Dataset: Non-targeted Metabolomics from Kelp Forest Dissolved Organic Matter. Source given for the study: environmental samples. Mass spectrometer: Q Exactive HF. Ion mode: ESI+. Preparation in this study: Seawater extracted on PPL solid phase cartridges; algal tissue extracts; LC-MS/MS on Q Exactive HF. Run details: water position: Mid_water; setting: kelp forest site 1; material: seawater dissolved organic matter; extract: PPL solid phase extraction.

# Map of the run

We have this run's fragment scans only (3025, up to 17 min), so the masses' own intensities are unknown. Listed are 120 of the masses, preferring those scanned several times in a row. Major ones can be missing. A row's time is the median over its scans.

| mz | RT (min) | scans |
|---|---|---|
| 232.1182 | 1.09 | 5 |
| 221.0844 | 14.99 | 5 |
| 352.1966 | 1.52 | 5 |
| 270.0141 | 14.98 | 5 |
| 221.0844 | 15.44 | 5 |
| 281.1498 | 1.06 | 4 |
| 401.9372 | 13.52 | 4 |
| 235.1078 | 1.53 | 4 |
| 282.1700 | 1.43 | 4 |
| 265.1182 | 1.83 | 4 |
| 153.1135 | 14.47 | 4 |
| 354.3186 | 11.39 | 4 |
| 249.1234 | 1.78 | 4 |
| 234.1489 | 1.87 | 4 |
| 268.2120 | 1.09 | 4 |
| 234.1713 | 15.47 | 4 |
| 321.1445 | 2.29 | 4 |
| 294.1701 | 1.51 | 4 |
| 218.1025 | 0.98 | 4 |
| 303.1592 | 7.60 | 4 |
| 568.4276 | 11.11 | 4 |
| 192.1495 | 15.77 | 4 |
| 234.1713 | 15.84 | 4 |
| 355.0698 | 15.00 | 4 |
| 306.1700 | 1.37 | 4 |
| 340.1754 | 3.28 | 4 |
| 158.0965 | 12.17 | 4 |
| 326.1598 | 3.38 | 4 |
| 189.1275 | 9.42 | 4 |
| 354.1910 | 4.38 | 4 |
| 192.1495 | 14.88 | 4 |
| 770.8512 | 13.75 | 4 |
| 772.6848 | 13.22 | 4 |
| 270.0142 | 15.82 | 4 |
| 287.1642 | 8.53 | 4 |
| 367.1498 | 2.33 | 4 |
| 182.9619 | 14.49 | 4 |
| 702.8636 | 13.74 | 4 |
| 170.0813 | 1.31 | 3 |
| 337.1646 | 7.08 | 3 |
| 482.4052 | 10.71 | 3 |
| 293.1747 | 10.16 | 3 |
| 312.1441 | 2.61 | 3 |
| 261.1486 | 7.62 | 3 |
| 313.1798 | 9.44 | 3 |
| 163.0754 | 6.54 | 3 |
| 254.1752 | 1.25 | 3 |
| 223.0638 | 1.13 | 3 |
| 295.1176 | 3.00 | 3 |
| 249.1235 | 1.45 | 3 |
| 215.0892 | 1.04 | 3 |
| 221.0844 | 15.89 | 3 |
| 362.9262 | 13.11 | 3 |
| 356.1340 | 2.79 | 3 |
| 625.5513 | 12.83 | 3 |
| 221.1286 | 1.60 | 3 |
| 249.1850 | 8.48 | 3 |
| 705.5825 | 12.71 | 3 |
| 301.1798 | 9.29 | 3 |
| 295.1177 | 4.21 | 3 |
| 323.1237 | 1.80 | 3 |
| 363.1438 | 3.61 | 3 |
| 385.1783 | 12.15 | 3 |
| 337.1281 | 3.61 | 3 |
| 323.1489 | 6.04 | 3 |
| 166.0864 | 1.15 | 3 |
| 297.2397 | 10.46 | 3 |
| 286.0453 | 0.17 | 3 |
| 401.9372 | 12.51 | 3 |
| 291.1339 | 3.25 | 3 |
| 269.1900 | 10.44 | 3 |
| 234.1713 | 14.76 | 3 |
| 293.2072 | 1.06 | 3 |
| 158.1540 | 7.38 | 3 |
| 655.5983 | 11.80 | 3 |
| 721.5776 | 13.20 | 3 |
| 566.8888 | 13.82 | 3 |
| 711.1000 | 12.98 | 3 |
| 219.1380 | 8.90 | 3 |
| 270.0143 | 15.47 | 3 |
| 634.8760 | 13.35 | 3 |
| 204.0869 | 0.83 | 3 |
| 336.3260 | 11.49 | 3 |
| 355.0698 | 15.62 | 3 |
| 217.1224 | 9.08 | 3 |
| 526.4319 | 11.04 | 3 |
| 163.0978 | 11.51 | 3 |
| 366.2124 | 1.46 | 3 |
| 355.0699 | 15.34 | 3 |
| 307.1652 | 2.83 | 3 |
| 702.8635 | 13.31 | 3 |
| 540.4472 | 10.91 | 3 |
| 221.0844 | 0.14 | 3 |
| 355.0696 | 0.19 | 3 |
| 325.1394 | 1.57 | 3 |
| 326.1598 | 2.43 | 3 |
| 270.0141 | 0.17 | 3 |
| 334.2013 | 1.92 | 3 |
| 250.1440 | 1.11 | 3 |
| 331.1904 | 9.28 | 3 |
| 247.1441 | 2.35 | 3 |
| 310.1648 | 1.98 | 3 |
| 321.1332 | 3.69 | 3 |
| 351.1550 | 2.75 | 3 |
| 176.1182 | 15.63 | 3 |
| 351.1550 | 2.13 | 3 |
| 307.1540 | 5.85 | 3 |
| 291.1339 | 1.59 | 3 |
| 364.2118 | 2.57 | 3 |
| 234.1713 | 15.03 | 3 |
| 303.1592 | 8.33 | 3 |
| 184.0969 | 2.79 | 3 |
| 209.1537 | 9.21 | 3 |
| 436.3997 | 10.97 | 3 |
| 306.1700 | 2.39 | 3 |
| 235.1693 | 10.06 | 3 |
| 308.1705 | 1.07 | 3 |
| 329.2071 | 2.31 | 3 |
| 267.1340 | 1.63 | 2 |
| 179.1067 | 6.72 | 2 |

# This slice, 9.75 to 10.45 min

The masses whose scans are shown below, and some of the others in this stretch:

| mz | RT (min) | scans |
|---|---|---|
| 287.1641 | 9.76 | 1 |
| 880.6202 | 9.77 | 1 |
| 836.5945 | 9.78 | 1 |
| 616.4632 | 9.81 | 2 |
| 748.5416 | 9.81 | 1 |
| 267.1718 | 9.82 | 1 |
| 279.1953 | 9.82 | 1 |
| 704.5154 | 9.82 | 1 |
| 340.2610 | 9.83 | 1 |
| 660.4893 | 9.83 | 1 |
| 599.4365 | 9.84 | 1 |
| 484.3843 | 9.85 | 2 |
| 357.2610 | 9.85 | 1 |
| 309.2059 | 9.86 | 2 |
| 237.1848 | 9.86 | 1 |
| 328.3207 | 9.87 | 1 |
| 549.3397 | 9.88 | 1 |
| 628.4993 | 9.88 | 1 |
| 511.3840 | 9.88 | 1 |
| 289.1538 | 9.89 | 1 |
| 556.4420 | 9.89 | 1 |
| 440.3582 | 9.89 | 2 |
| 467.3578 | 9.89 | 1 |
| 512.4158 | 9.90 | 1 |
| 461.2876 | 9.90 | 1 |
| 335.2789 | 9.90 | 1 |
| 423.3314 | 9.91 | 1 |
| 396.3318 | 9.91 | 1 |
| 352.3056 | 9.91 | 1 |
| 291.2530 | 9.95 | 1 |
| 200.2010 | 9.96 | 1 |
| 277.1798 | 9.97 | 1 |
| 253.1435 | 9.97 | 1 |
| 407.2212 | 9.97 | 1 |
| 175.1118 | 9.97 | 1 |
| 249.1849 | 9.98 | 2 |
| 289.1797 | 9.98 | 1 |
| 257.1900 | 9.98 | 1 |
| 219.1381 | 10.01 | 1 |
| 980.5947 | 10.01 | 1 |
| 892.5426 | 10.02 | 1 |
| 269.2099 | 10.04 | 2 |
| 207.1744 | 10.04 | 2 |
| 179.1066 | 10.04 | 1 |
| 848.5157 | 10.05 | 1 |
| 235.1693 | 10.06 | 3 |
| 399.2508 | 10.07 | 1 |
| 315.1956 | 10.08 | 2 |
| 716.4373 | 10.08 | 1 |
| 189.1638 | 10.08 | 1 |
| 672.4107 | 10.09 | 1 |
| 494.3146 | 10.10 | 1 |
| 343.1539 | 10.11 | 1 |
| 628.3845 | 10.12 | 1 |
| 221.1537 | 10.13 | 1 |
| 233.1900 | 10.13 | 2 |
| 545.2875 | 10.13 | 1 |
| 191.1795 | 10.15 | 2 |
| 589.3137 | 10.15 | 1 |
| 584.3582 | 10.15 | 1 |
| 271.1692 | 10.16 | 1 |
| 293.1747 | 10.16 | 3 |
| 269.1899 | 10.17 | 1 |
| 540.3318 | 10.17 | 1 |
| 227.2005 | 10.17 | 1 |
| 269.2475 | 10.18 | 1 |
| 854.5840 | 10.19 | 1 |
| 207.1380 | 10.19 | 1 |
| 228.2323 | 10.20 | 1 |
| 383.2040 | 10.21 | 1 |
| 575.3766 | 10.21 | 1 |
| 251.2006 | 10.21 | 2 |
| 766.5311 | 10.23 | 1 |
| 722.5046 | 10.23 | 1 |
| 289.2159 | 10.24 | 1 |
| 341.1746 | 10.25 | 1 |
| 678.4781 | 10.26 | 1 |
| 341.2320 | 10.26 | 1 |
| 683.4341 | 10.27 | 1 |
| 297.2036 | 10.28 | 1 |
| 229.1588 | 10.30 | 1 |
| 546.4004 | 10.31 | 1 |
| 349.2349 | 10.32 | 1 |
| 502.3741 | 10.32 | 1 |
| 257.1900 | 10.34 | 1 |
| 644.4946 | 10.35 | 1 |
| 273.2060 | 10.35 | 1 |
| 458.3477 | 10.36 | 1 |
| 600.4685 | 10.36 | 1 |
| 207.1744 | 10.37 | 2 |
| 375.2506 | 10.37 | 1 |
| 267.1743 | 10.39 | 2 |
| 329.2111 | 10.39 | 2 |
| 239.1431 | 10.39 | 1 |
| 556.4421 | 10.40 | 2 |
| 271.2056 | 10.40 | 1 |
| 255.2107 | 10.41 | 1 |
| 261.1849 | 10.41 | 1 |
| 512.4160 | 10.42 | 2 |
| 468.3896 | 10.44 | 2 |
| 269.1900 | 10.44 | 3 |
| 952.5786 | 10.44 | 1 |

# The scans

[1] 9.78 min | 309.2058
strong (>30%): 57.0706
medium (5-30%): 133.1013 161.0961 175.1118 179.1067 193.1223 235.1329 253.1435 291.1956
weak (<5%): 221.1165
Likely formula C18H28O4 ([M+H]+, ion C18H29O4+). (p = 0.82).
Annotated peaks:
291.1956 = C18H27O3+ (H2O lost)
253.1435 = C14H21O4+ (C4H8 lost)
235.1329 = C14H19O3+ (C4H10O lost)
193.1223 = C12H17O2+
179.1067 = C11H15O2+
175.1118 = C12H15O+
161.0961 = C11H13O+
133.1013 = C10H13+
57.0706 = C4H9+

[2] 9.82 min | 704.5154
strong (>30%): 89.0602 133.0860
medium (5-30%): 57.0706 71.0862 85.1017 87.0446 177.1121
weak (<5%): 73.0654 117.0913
[M+NH4]+ of C34H70O13; a weak lead is CCCCCCCCCCOCCOCCOCCOCCOCCOCCOCCOCCOCCOCCOCCOCCO or something close to it. (p = 0.58). Class: Organooxygen compounds.
Annotated peaks:
177.1121 = C8H17O4+
133.0860 = C6H13O3+
117.0913 = C6H13O2+
89.0602 = C4H9O2+
87.0446 = C4H7O2+
85.1017 = C6H13+
73.0654 = C4H9O+
71.0862 = C5H11+
57.0706 = C4H9+

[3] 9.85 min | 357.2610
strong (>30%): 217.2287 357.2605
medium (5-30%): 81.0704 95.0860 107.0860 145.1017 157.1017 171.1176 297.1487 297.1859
Composition C18H38NaO5+; not identified further. Another ion of the same compound would help confirm this.

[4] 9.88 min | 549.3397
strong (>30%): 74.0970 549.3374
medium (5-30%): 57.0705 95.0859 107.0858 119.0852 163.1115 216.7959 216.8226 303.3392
Fragments with one fitting formula: 107.0858 C8H11+, 95.0859 C7H11+, 74.0970 C4H12N+, 57.0705 C4H9+.

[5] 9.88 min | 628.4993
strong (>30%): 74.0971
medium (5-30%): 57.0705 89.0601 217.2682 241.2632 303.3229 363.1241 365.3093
Best ion formula, uncertain: C32H70NO10+. The call may need more than this one scan. (p = 0.65).
Annotated peaks:
89.0601 = C4H9O2+
57.0705 = C4H9+

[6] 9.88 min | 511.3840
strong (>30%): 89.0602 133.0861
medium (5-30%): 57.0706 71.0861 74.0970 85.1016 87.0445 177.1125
[M+H]+ of C26H54O9; a weak lead is CCCCCCCCCCOCCOCCOCCOCCOCCOCCOCCOCCO or something close to it. (p = 0.60). Class: Organooxygen compounds.
Annotated peaks:
177.1125 = C8H17O4+
133.0861 = C6H13O3+
89.0602 = C4H9O2+
87.0445 = C4H7O2+
85.1016 = C6H13+
71.0861 = C5H11+
57.0706 = C4H9+

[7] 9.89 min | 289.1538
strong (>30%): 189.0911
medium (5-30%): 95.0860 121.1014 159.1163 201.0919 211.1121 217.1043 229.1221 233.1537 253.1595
Composition C12H27NaO4P+; not identified further. Another ion of the same compound would help confirm this. Much of the strong signal is not assigned to this ion.

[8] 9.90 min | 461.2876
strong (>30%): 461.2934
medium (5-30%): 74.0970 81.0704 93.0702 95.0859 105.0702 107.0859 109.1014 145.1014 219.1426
Fragments with one fitting formula: 145.1014 C11H13+, 109.1014 C8H13+, 107.0859 C8H11+, 105.0702 C8H9+, 95.0859 C7H11+, 93.0702 C7H9+, 81.0704 C6H9+, 74.0970 C4H12N+.

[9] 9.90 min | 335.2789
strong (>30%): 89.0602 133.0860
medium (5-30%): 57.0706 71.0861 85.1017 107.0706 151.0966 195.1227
[M+H]+ of C18H38O5; a weak lead is 2-[2-[2-(2-decoxyethoxy)ethoxy]ethoxy]ethanol, CCCCCCCCCCOCCOCCOCCOCCO or something close to it. (p = 0.70). Class: Organooxygen compounds.
Annotated peaks:
195.1227 = C8H19O5+
151.0966 = C6H15O4+
107.0706 = C4H11O3+
85.1017 = C6H13+
71.0861 = C5H11+
57.0706 = C4H9+

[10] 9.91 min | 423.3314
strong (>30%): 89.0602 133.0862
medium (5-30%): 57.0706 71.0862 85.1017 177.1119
[M+H]+ of C22H46O7; a weak lead is CCCCCCCCCCOCCOCCOCCOCCOCCOCCO or something close to it. (p = 0.58). Class: Organooxygen compounds.
Annotated peaks:
177.1119 = C8H17O4+
133.0862 = C6H13O3+
89.0602 = C4H9O2+
85.1017 = C6H13+
71.0862 = C5H11+
57.0706 = C4H9+

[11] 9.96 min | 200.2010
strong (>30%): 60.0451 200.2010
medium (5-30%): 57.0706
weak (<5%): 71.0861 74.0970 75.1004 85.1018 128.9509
Likely formula C12H25NO ([M+H]+, ion C12H26NO+). (p = 0.90).
Annotated peaks:
200.2010 = C12H26NO+ (precursor)
85.1018 = C6H13+
74.0970 = C4H12N+
71.0861 = C5H11+
60.0451 = C2H6NO+
57.0706 = C4H9+

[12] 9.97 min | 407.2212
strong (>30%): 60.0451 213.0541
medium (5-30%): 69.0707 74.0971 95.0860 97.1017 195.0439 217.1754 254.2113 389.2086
Best ion formula, uncertain: C18H35N2O6S+. (p = 0.81).
Annotated peaks:
254.2113 = C15H28NO2+
213.0541 = C5H13N2O5S+
97.1017 = C7H13+
95.0860 = C7H11+
74.0971 = C4H12N+
69.0707 = C5H9+
60.0451 = C2H6NO+

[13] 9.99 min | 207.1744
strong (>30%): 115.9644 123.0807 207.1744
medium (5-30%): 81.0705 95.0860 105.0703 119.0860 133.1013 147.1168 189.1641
Likely formula C14H22O ([M+H]+, ion C14H23O+). (p = 0.86).
Annotated peaks:
207.1744 = C14H23O+ (precursor)
189.1641 = C14H21+ (H2O lost)
147.1168 = C11H15+ (C3H8O lost)
133.1013 = C10H13+ (C4H10O lost)
123.0807 = C8H11O+ (C6H12 lost)
119.0860 = C9H11+ (C5H12O lost)
105.0703 = C8H9+
95.0860 = C7H11+
81.0705 = C6H9+

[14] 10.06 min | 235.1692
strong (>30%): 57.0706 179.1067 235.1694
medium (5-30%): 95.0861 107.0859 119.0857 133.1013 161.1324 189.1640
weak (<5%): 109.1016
Likely formula C15H22O2 ([M+H]+, ion C15H23O2+). (p = 0.84).
Structure candidates for C15H22O2 [M+H]+, most likely first:
Valerenic acid, CC(=CC1CCC(C)C2CCC(C)=C12)C(=O)O (45%)
not listed (55%)
Annotated peaks:
235.1694 = C15H23O2+ (precursor)
189.1640 = C14H21+ (CH2O2 lost)
179.1067 = C11H15O2+ (C4H8 lost)
161.1324 = C12H17+ (C3H6O2 lost)
133.1013 = C10H13+
119.0857 = C9H11+
109.1016 = C8H13+
107.0859 = C8H11+
95.0861 = C7H11+
57.0706 = C4H9+

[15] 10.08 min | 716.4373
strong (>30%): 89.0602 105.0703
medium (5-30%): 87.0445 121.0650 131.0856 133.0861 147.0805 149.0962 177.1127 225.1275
Best ion formula, uncertain: C40H62NO10+. (p = 0.57).
Annotated peaks:
225.1275 = C16H17O+
149.0962 = C10H13O+
147.0805 = C10H11O+
131.0856 = C10H11+
121.0650 = C8H9O+
105.0703 = C8H9+
87.0445 = C4H7O2+

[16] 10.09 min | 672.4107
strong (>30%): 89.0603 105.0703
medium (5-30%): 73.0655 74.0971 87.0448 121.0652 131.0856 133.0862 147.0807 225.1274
Best ion formula, uncertain: C33H63KNO10+. Another ion of the same compound would help confirm this. (p = 0.54).
Annotated peaks:
225.1274 = C16H17O+
147.0807 = C10H11O+
133.0862 = C6H13O3+
131.0856 = C10H11+
121.0652 = C8H9O+
105.0703 = C8H9+
89.0603 = C4H9O2+
87.0448 = C4H7O2+
74.0971 = C4H12N+
73.0655 = C4H9O+

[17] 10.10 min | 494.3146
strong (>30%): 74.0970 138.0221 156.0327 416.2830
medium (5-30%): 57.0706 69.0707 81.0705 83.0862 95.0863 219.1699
Fragments with one fitting formula: 95.0863 C7H11+, 83.0862 C6H11+, 81.0705 C6H9+, 74.0970 C4H12N+. Formula candidates: C24H48NO7S+ 0.33.

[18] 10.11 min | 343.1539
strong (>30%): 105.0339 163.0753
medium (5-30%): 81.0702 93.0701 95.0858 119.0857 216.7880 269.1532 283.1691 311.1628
Likely Di(propylene glycol) dibenzoate, CC(COCC(C)OC(=O)c1ccccc1)OC(=O)c1ccccc1 or a close isomer (C20H22O5, [M+H]+). (p = 0.81). Class: Benzene and substituted derivatives.
Structure candidates for C20H22O5 [M+H]+, most likely first:
Di(propylene glycol) dibenzoate, CC(COCC(C)OC(=O)c1ccccc1)OC(=O)c1ccccc1 (50%)
2-(2-benzoyloxypropoxy)propyl benzoate, CC(COC(=O)c1ccccc1)OCC(C)OC(=O)c1ccccc1 (20%)
3-(3-benzoyloxypropoxy)propyl benzoate, O=C(OCCCOCCCOC(=O)c1ccccc1)c1ccccc1 (9%)
2-(1-benzoyloxypropan-2-yloxy)propyl benzoate, CC(COC(=O)c1ccccc1)OC(C)COC(=O)c1ccccc1 (4%)
not listed (17%)
Annotated peaks:
163.0753 = C10H11O2+
119.0857 = C9H11+
105.0339 = C7H5O+
95.0858 = C7H11+
93.0701 = C7H9+
81.0702 = C6H9+

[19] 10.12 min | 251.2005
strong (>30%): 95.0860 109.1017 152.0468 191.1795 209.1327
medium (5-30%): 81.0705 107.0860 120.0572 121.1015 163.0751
Likely formula C16H26O2 ([M+H]+, ion C16H27O2+). (p = 0.78).
Structure candidates for C16H26O2 [M+H]+, most likely first:
Sclareolide, CC1(C)CCCC2(C)C1CCC1(C)OC(=O)CC12 (25%)
CC1CCC2C(C)(C)CCCC23CC(=O)OC13C (7%)
CC1CCC2=C(CCCC2(C)C)C1(C)CC(=O)O (4%)
CC1(C)CCCC2(C)C3CCC(=O)OC3CCC12 (3%)
not listed (61%)
Annotated peaks:
191.1795 = C14H23+ (C2H4O2 lost)
121.1015 = C9H13+
120.0572 = C8H8O+•
109.1017 = C8H13+
107.0860 = C8H11+
95.0860 = C7H11+
81.0705 = C6H9+

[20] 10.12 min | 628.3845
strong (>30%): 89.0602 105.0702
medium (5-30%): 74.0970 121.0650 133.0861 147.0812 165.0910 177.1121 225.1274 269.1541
Best ion formula, uncertain: C36H54NO8+. (p = 0.78).
Annotated peaks:
269.1541 = C18H21O2+
225.1274 = C16H17O+
165.0910 = C10H13O2+
147.0812 = C10H11O+
121.0650 = C8H9O+
105.0702 = C8H9+

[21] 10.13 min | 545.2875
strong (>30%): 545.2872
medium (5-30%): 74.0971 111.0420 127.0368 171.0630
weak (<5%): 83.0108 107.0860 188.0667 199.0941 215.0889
Best ion formula, uncertain: C32H42NaO6+. (p = 0.54).
Annotated peaks:
545.2872 = C32H42NaO6+ (precursor)
215.0889 = C8H16NaO5+
199.0941 = C8H16NaO4+
171.0630 = C6H12NaO4+
127.0368 = C4H8NaO3+
111.0420 = C4H8NaO2+
107.0860 = C8H11+
83.0108 = C2H4NaO2+

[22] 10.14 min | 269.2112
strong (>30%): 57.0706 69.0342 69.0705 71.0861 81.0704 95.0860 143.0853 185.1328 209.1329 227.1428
Best ion formula, uncertain: C16H29O3+. (p = 0.84).
Annotated peaks:
185.1328 = C14H17+
143.0853 = C11H11+
95.0860 = C7H11+
81.0704 = C6H9+
71.0861 = C5H11+
69.0705 = C5H9+
69.0342 = C4H5O+
57.0706 = C4H9+

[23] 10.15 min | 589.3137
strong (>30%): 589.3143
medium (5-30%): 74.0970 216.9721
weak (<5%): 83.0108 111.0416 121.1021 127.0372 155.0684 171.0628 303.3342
Fragments with one fitting formula: 74.0970 C4H12N+.

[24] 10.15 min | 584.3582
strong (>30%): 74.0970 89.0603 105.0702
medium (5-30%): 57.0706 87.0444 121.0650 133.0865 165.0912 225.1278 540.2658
Formula candidates: C34H50NO7+ 0.81. Under C34H50NO7+: fragment formulas: 225.1278 C16H17O+, 165.0912 C10H13O2+, 121.0650 C8H9O+, 105.0702 C8H9+, 87.0444 C4H7O2+, 74.0970 C4H12N+, 57.0706 C4H9+.

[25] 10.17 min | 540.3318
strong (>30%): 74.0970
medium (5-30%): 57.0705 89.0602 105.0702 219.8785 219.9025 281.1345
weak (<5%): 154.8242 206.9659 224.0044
Fragments with one fitting formula: 105.0702 C8H9+, 89.0602 C4H9O2+, 74.0970 C4H12N+, 57.0705 C4H9+.

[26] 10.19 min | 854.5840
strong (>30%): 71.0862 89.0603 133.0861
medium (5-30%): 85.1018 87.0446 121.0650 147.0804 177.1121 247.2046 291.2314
[M+NH4]+ of C43H80O15; a weak lead is CCCCCCCCCc1ccc(OCCOCCOCCOCCOCCOCCOCCOCCOCCOCCOCCOCCOCCOCCO)cc1 or something close to it. (p = 0.52).
Structure candidates for C43H80O15 [M+NH4]+, most likely first:
CCCCCCCCCc1ccc(OCCOCCOCCOCCOCCOCCOCCOCCOCCOCCOCCOCCOCCOCCO)cc1 (33%)
CCC(C)CCC(CC)c1ccc(OCCOCCOCCOCCOCCOCCOCCOCCOCCOCCOCCOCCOCCOCCO)cc1 (6%)
CCCCCCC(C)(C)c1ccc(OCCOCCOCCOCCOCCOCCOCCOCCOCCOCCOCCOCCOCCOCCO)cc1 (4%)
not listed (57%)
Annotated peaks:
177.1121 = C8H17O4+
147.0804 = C10H11O+
133.0861 = C6H13O3+
121.0650 = C8H9O+
89.0603 = C4H9O2+
87.0446 = C4H7O2+
85.1018 = C6H13+
71.0862 = C5H11+

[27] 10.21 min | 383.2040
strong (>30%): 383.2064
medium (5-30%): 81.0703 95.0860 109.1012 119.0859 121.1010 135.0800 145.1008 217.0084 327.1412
Best ion formula, uncertain: C18H32NaO7+. A better scan would help confirm this. (p = 0.86).
Annotated peaks:
383.2064 = C18H32NaO7+ (precursor)
327.1412 = C14H24NaO7+ (C4H8 lost)
145.1008 = C11H13+
135.0800 = C9H11O+
121.1010 = C9H13+
119.0859 = C9H11+
109.1012 = C8H13+
95.0860 = C7H11+
81.0703 = C6H9+

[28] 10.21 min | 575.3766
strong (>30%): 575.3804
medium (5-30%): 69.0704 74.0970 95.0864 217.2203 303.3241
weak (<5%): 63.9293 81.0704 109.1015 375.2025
Composition C28H56NaO10+; not identified further. Another ion of the same compound would help confirm this.

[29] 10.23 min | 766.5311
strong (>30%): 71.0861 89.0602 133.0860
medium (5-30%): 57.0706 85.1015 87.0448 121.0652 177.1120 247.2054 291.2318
[M+NH4]+ of C39H72O13; a weak lead is CCCCCCCCCc1ccc(OCCOCCOCCOCCOCCOCCOCCOCCOCCOCCOCCOCCO)cc1 or something close to it. (p = 0.53). Class: Phenol ethers.
Structure candidates for C39H72O13 [M+NH4]+, most likely first:
CCCCCCCCCc1ccc(OCCOCCOCCOCCOCCOCCOCCOCCOCCOCCOCCOCCO)cc1 (34%)
CCCCCCC(C)(C)c1ccc(OCCOCCOCCOCCOCCOCCOCCOCCOCCOCCOCCOCCO)cc1 (10%)
CCC(C)CCC(CC)c1ccc(OCCOCCOCCOCCOCCOCCOCCOCCOCCOCCOCCOCCO)cc1 (6%)
CCCCC(CCCC)c1ccc(OCCOCCOCCOCCOCCOCCOCCOCCOCCOCCOCCOCCO)cc1 (3%)
not listed (47%)
Annotated peaks:
291.2318 = C19H31O2+
247.2054 = C17H27O+
177.1120 = C8H17O4+
133.0860 = C6H13O3+
121.0652 = C8H9O+
89.0602 = C4H9O2+
87.0448 = C4H7O2+
85.1015 = C6H13+
71.0861 = C5H11+
57.0706 = C4H9+

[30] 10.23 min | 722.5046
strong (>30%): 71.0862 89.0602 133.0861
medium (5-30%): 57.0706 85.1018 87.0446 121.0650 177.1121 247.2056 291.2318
[M+NH4]+ of C37H68O12; a weak lead is CCCCCCCCCc1ccc(OCCOCCOCCOCCOCCOCCOCCOCCOCCOCCOCCO)cc1 or something close to it. (p = 0.53). Class: Phenol ethers.
Structure candidates for C37H68O12 [M+NH4]+, most likely first:
CCCCCCCCCc1ccc(OCCOCCOCCOCCOCCOCCOCCOCCOCCOCCOCCO)cc1 (37%)
CCCCCCC(C)(C)c1ccc(OCCOCCOCCOCCOCCOCCOCCOCCOCCOCCOCCO)cc1 (11%)
CCC(C)CCC(CC)c1ccc(OCCOCCOCCOCCOCCOCCOCCOCCOCCOCCOCCO)cc1 (6%)
not listed (46%)
Annotated peaks:
291.2318 = C19H31O2+
247.2056 = C17H27O+
177.1121 = C8H17O4+
133.0861 = C6H13O3+
121.0650 = C8H9O+
89.0602 = C4H9O2+
87.0446 = C4H7O2+
85.1018 = C6H13+
71.0862 = C5H11+
57.0706 = C4H9+

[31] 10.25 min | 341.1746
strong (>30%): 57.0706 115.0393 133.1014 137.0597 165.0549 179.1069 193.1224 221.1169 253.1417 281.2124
Best ion formula, uncertain: C21H25O4+. (p = 0.81).
Annotated peaks:
221.1169 = C13H17O3+
193.1224 = C12H17O2+
179.1069 = C11H15O2+
165.0549 = C9H9O3+
137.0597 = C8H9O2+
133.1014 = C10H13+
115.0393 = C5H7O3+
57.0706 = C4H9+

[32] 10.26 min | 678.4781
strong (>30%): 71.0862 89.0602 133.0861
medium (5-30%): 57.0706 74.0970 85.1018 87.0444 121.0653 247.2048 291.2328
Likely formula C35H64O11 ([M+NH4]+, ion C35H68NO11+). (p = 0.98). Class: Phenol ethers.
Structure candidates for C35H64O11 [M+NH4]+, most likely first:
CCCCCCCCCc1ccc(OCCOCCOCCOCCOCCOCCOCCOCCOCCOCCO)cc1 (29%)
CCCCCCC(C)(C)c1ccc(OCCOCCOCCOCCOCCOCCOCCOCCOCCOCCO)cc1 (14%)
CC(C)C(C)CC(C)(C)c1ccc(OCCOCCOCCOCCOCCOCCOCCOCCOCCOCCO)cc1 (6%)
CC(C)CCCCCCc1ccc(OCCOCCOCCOCCOCCOCCOCCOCCOCCOCCO)cc1 (3%)
not listed (48%)
Annotated peaks:
291.2328 = C19H31O2+
133.0861 = C6H13O3+
121.0653 = C8H9O+
89.0602 = C4H9O2+
87.0444 = C4H7O2+
85.1018 = C6H13+
71.0862 = C5H11+
57.0706 = C4H9+

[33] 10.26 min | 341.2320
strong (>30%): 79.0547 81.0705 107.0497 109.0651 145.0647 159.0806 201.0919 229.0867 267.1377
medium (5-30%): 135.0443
Best ion formula, uncertain: C19H33O5+. (p = 0.59).
Annotated peaks:
159.0806 = C11H11O+
145.0647 = C10H9O+
135.0443 = C8H7O2+
109.0651 = C7H9O+
107.0497 = C7H7O+
81.0705 = C6H9+
79.0547 = C6H7+

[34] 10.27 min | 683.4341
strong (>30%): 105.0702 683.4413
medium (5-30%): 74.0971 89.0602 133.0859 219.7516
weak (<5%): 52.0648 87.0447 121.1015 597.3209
Comes out with scan 32, and together they fit one molecule, C35H64O11, as [M+NH4]+ there and [M+Na]+ here. From this scan alone: Fragments with one fitting formula: 133.0859 C6H13O3+, 121.1015 C9H13+, 105.0702 C8H9+, 89.0602 C4H9O2+, 87.0447 C4H7O2+, 74.0971 C4H12N+. Possible markers: 89.0602 (polyethylene glycol unit).

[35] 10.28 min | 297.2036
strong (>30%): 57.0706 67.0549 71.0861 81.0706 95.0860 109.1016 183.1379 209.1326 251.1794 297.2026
Fragments with one fitting formula: 95.0860 C7H11+, 81.0706 C6H9+, 71.0861 C5H11+, 67.0549 C5H7+.

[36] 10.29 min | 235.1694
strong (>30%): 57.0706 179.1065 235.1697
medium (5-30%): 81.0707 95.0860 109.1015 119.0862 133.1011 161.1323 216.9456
Likely formula C15H22O2 ([M+H]+, ion C15H23O2+). (p = 0.85).
Structure candidates for C15H22O2 [M+H]+, most likely first:
3,5-Ditert-butyl-4-hydroxybenzaldehyde, CC(C)(C)c1cc(C=O)cc(C(C)(C)C)c1O (29%)
3,5-Di-tert-butylsalicylaldehyde, CC(C)(C)c1cc(C=O)c(O)c(C(C)(C)C)c1 (7%)
not listed (64%)
Annotated peaks:
235.1697 = C15H23O2+ (precursor)
179.1065 = C11H15O2+ (C4H8 lost)
161.1323 = C12H17+ (C3H6O2 lost)
133.1011 = C10H13+
119.0862 = C9H11+
109.1015 = C8H13+
95.0860 = C7H11+
81.0707 = C6H9+
57.0706 = C4H9+

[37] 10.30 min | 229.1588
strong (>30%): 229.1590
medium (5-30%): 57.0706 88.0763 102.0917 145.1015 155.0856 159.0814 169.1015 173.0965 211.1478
Composition C16H21O+; not identified further. (p = 1.00).
Annotated peaks:
229.1590 = C16H21O+ (precursor)
211.1478 = C16H19+ (H2O lost)
173.0965 = C12H13O+ (C4H8 lost)
169.1015 = C13H13+ (C3H8O lost)
159.0814 = C11H11O+ (C5H10 lost)
155.0856 = C12H11+ (C4H10O lost)
145.1015 = C11H13+ (C5H8O lost)
57.0706 = C4H9+

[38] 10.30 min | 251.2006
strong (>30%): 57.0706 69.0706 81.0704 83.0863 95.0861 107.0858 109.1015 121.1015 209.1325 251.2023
Likely formula C16H26O2 ([M+H]+, ion C16H27O2+). (p = 0.82).
Annotated peaks:
251.2023 = C16H27O2+ (precursor)
121.1015 = C9H13+
109.1015 = C8H13+
107.0858 = C8H11+
95.0861 = C7H11+
83.0863 = C6H11+
81.0704 = C6H9+
69.0706 = C5H9+
57.0706 = C4H9+

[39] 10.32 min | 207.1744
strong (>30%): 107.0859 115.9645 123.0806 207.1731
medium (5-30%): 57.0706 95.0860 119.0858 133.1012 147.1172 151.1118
Precursor loses C4H8 to 151.1118. Fragments with one fitting formula: 151.1118 C10H15O+, 147.1172 C11H15+, 133.1012 C10H13+, 123.0806 C8H11O+, 119.0858 C9H11+, 107.0859 C8H11+, 95.0860 C7H11+.

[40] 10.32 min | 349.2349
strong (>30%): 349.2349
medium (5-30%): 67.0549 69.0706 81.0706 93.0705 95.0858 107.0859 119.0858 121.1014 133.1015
Fragments with one fitting formula: 133.1015 C10H13+, 121.1014 C9H13+, 119.0858 C9H11+, 107.0859 C8H11+, 95.0858 C7H11+, 93.0705 C7H9+, 81.0706 C6H9+, 69.0706 C5H9+, 67.0549 C5H7+.

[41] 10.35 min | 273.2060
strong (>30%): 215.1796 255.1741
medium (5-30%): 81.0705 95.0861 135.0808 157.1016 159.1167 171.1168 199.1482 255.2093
Likely formula C15H28O4 ([M+H]+, ion C15H29O4+). (p = 0.80).
Annotated peaks:
171.1168 = C13H15+
159.1167 = C12H15+
157.1016 = C12H13+
135.0808 = C9H11O+
95.0861 = C7H11+
81.0705 = C6H9+

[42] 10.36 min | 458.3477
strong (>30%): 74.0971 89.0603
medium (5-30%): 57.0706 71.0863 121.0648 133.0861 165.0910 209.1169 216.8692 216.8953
Best ion formula, uncertain: C25H48NO6+. (p = 0.57).
Annotated peaks:
209.1169 = C12H17O3+
165.0910 = C10H13O2+
121.0648 = C8H9O+
71.0863 = C5H11+
57.0706 = C4H9+

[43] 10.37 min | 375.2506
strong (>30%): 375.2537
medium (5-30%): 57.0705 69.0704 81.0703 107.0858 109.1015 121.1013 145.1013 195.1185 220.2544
Best ion formula, uncertain: C21H36NaO4+. (p = 0.54).
Annotated peaks:
375.2537 = C21H36NaO4+ (precursor)
145.1013 = C11H13+
121.1013 = C9H13+
109.1015 = C8H13+
107.0858 = C8H11+
81.0703 = C6H9+
69.0704 = C5H9+
57.0705 = C4H9+

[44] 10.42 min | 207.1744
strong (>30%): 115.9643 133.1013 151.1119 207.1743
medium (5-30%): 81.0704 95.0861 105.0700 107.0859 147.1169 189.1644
Likely formula C14H22O ([M+H]+, ion C14H23O+). (p = 0.80).
Annotated peaks:
207.1743 = C14H23O+ (precursor)
189.1644 = C14H21+ (H2O lost)
151.1119 = C10H15O+ (C4H8 lost)
147.1169 = C11H15+ (C3H8O lost)
133.1013 = C10H13+ (C4H10O lost)
107.0859 = C8H11+
105.0700 = C8H9+
95.0861 = C7H11+
81.0704 = C6H9+

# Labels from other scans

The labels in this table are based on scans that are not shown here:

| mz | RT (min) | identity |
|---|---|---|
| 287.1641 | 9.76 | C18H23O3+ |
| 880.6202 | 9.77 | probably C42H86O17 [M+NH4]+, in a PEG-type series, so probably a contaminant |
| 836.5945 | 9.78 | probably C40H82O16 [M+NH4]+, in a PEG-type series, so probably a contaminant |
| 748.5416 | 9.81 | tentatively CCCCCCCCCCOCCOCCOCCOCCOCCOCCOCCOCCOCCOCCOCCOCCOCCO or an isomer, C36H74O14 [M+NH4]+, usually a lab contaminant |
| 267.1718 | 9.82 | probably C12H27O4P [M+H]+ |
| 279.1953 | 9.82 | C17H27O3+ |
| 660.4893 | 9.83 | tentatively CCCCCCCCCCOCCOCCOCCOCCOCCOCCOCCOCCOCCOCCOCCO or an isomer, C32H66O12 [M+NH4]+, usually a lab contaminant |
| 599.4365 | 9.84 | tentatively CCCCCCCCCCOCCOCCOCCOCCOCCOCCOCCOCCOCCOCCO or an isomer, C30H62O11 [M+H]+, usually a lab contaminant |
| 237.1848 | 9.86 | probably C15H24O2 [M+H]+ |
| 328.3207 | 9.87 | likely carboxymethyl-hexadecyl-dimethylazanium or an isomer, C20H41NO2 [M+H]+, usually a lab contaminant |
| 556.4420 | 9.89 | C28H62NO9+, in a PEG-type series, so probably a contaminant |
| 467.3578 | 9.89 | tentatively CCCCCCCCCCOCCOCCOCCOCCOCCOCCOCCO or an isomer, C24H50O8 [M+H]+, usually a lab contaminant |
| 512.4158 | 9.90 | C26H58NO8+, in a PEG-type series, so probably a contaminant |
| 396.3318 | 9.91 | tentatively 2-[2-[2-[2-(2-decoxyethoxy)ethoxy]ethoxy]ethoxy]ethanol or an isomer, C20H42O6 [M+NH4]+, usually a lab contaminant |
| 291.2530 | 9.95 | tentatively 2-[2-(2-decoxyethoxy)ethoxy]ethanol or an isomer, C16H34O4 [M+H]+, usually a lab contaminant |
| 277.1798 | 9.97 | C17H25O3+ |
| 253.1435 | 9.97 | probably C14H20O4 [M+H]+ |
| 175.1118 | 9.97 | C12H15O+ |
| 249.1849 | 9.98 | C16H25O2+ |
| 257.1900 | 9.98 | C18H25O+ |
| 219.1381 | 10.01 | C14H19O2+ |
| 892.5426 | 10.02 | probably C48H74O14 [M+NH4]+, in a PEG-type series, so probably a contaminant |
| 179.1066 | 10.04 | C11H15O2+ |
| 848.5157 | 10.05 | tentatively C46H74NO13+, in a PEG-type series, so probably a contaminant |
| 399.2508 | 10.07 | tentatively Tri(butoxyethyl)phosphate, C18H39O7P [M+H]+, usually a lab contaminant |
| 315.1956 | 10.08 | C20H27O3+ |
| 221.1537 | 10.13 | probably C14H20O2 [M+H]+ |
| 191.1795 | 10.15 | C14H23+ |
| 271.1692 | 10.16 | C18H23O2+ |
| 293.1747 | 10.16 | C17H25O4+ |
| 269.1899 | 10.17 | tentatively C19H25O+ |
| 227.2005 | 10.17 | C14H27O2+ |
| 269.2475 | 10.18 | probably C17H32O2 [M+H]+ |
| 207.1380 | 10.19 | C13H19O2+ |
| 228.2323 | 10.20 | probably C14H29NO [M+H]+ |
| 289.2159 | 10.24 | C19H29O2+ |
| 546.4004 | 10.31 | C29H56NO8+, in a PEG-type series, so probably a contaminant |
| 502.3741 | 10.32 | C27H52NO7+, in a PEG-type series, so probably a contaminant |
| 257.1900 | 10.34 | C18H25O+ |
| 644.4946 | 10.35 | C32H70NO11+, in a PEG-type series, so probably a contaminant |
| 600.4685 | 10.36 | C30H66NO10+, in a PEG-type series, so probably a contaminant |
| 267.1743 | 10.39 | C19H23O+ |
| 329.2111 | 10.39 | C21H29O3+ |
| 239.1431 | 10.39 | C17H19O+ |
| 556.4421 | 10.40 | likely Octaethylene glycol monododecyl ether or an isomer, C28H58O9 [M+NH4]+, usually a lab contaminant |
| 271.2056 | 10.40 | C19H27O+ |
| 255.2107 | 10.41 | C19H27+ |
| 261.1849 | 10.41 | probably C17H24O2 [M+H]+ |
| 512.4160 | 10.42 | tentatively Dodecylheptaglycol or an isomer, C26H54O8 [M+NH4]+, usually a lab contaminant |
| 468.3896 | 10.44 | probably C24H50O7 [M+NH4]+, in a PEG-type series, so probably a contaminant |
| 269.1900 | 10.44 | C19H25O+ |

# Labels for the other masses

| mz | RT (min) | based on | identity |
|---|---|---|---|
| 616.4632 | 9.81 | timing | probably [M+NH4]+ of the molecule that gives 599.4365 (tentatively CCCCCCCCCCOCCOCCOCCOCCOCCOCCOCCOCCOCCOCCO or an isomer), usually a lab contaminant |
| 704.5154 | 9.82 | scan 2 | tentatively CCCCCCCCCCOCCOCCOCCOCCOCCOCCOCCOCCOCCOCCOCCOCCO or an isomer, C34H70O13 [M+NH4]+, usually a lab contaminant |
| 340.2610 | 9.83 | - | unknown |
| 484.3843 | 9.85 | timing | probably [M+NH4]+ of the molecule that gives 467.3578 (tentatively CCCCCCCCCCOCCOCCOCCOCCOCCOCCOCCO or an isomer), usually a lab contaminant |
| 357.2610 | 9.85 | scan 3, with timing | probably [M+Na]+ of the molecule that gives 335.2789 (C18H38O5), usually a lab contaminant |
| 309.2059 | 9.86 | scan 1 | probably C18H28O4 [M+H]+ |
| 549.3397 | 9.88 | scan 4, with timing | probably [M+K]+ of the molecule that gives 511.3840 (tentatively CCCCCCCCCCOCCOCCOCCOCCOCCOCCOCCOCCO or an isomer), usually a lab contaminant |
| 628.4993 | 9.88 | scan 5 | tentatively C32H70NO10+ |
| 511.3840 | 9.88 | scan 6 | tentatively CCCCCCCCCCOCCOCCOCCOCCOCCOCCOCCOCCO or an isomer, C26H54O9 [M+H]+, usually a lab contaminant |
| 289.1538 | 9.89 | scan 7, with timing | probably [M+Na]+ of the molecule that gives 267.1718 (C12H27O4P) |
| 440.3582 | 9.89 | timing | probably [M+NH4]+ of the molecule that gives 423.3314 (tentatively CCCCCCCCCCOCCOCCOCCOCCOCCOCCO or an isomer), usually a lab contaminant |
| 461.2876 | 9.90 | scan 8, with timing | probably [M+K]+ of the molecule that gives 423.3314 (tentatively CCCCCCCCCCOCCOCCOCCOCCOCCOCCO or an isomer), usually a lab contaminant |
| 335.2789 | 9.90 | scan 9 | tentatively 2-[2-[2-(2-decoxyethoxy)ethoxy]ethoxy]ethanol or an isomer, C18H38O5 [M+H]+, usually a lab contaminant |
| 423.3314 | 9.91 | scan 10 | tentatively CCCCCCCCCCOCCOCCOCCOCCOCCOCCO or an isomer, C22H46O7 [M+H]+, usually a lab contaminant |
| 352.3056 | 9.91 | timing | probably [M+NH4]+ of the molecule that gives 335.2789 (C18H38O5), usually a lab contaminant |
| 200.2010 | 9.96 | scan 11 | probably C12H25NO [M+H]+ |
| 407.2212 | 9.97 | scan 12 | tentatively C18H35N2O6S+ |
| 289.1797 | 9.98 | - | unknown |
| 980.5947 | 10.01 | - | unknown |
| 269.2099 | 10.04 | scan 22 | tentatively C16H29O3+ |
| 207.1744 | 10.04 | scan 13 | probably C14H22O [M+H]+ |
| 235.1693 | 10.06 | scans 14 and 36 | probably C15H22O2 [M+H]+ |
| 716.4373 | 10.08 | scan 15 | tentatively C40H62NO10+, in a PEG-type series, so probably a contaminant |
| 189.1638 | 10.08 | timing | probably [M+H-H2O]+ of the molecule that gives 207.1744 (C14H22O) |
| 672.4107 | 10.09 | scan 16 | tentatively C33H63KNO10+, in a PEG-type series, so probably a contaminant |
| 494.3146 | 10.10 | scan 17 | unknown |
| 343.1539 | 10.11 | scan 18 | likely Di(propylene glycol) dibenzoate or an isomer, C20H22O5 [M+H]+, usually a lab contaminant |
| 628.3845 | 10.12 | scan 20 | tentatively C36H54NO8+, in a PEG-type series, so probably a contaminant |
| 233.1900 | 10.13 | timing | probably [M+H-H2O]+ of the molecule that gives 251.2006 (C16H26O2) |
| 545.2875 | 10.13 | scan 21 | tentatively C32H42NaO6+ |
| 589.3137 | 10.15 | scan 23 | unknown |
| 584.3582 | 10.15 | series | probably a PEG-type polymer or detergent, in a series 44.026 Da apart in neutral mass |
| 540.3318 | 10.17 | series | probably a PEG-type polymer or detergent, in a series 44.026 Da apart in neutral mass |
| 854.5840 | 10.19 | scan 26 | tentatively CCCCCCCCCc1ccc(OCCOCCOCCOCCOCCOCCOCCOCCOCCOCCOCCOCCOCCOCCO)cc1 or an isomer, C43H80O15 [M+NH4]+, usually a lab contaminant |
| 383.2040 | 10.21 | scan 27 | tentatively C18H32NaO7+ |
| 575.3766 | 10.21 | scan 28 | probably C28H56NaO10+ |
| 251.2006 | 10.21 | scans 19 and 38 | probably C16H26O2 [M+H]+ |
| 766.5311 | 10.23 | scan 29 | tentatively CCCCCCCCCc1ccc(OCCOCCOCCOCCOCCOCCOCCOCCOCCOCCOCCOCCO)cc1 or an isomer, C39H72O13 [M+NH4]+, usually a lab contaminant |
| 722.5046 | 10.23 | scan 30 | tentatively CCCCCCCCCc1ccc(OCCOCCOCCOCCOCCOCCOCCOCCOCCOCCOCCO)cc1 or an isomer, C37H68O12 [M+NH4]+, usually a lab contaminant |
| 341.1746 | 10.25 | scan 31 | tentatively C21H25O4+ |
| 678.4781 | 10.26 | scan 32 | probably C35H64O11 [M+NH4]+, in a PEG-type series, so probably a contaminant |
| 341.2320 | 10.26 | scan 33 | tentatively C19H33O5+ |
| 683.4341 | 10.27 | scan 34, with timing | probably [M+Na]+ of the molecule that gives 678.4781 (C35H64O11), in a PEG-type series, so probably a contaminant |
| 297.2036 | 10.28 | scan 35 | unknown |
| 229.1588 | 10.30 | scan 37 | C16H21O+ |
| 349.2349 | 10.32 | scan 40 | unknown |
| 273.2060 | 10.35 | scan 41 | probably C15H28O4 [M+H]+ |
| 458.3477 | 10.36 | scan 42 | tentatively C25H48NO6+, in a PEG-type series, so probably a contaminant |
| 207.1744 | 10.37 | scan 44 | probably C14H22O [M+H]+ |
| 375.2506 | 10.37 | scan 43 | tentatively C21H36NaO4+ |
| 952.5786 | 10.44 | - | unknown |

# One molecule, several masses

- At 9.82 min, 2 masses probably come from one molecule, C12H27O4P: 267.1718 [M+H]+ and 289.1538 [M+Na]+.
- At 9.84 min, 2 masses probably come from one molecule, tentatively CCCCCCCCCCOCCOCCOCCOCCOCCOCCOCCOCCOCCOCCO or an isomer (C30H62O11), usually a lab contaminant: 599.4365 [M+H]+ and 616.4632 [M+NH4]+.
- At 9.88 min, 2 masses probably come from one molecule, tentatively CCCCCCCCCCOCCOCCOCCOCCOCCOCCOCCOCCO or an isomer (C26H54O9), usually a lab contaminant: 511.3840 [M+H]+ and 549.3397 [M+K]+.
- At 9.89 min, 2 masses probably come from one molecule, tentatively CCCCCCCCCCOCCOCCOCCOCCOCCOCCOCCO or an isomer (C24H50O8), usually a lab contaminant: 467.3578 [M+H]+ and 484.3843 [M+NH4]+.
- At 9.90 min, 3 masses probably come from one molecule, tentatively 2-[2-[2-(2-decoxyethoxy)ethoxy]ethoxy]ethanol or an isomer (C18H38O5), usually a lab contaminant: 335.2789 [M+H]+, 357.2610 [M+Na]+ and 352.3056 [M+NH4]+.
- At 9.91 min, 3 masses probably come from one molecule, tentatively CCCCCCCCCCOCCOCCOCCOCCOCCOCCO or an isomer (C22H46O7), usually a lab contaminant: 423.3314 [M+H]+, 440.3582 [M+NH4]+ and 461.2876 [M+K]+.
- At 10.04 min, 2 masses probably come from one molecule, C14H22O: 207.1744 [M+H]+ and 189.1638 [M+H-H2O]+.
- At 10.21 min, 2 masses probably come from one molecule, C16H26O2: 251.2006 [M+H]+ and 233.1900 [M+H-H2O]+.
- At 10.26 min, 2 masses probably come from one molecule, C35H64O11, in a PEG-type series, so probably a contaminant: 678.4781 [M+NH4]+ and 683.4341 [M+Na]+.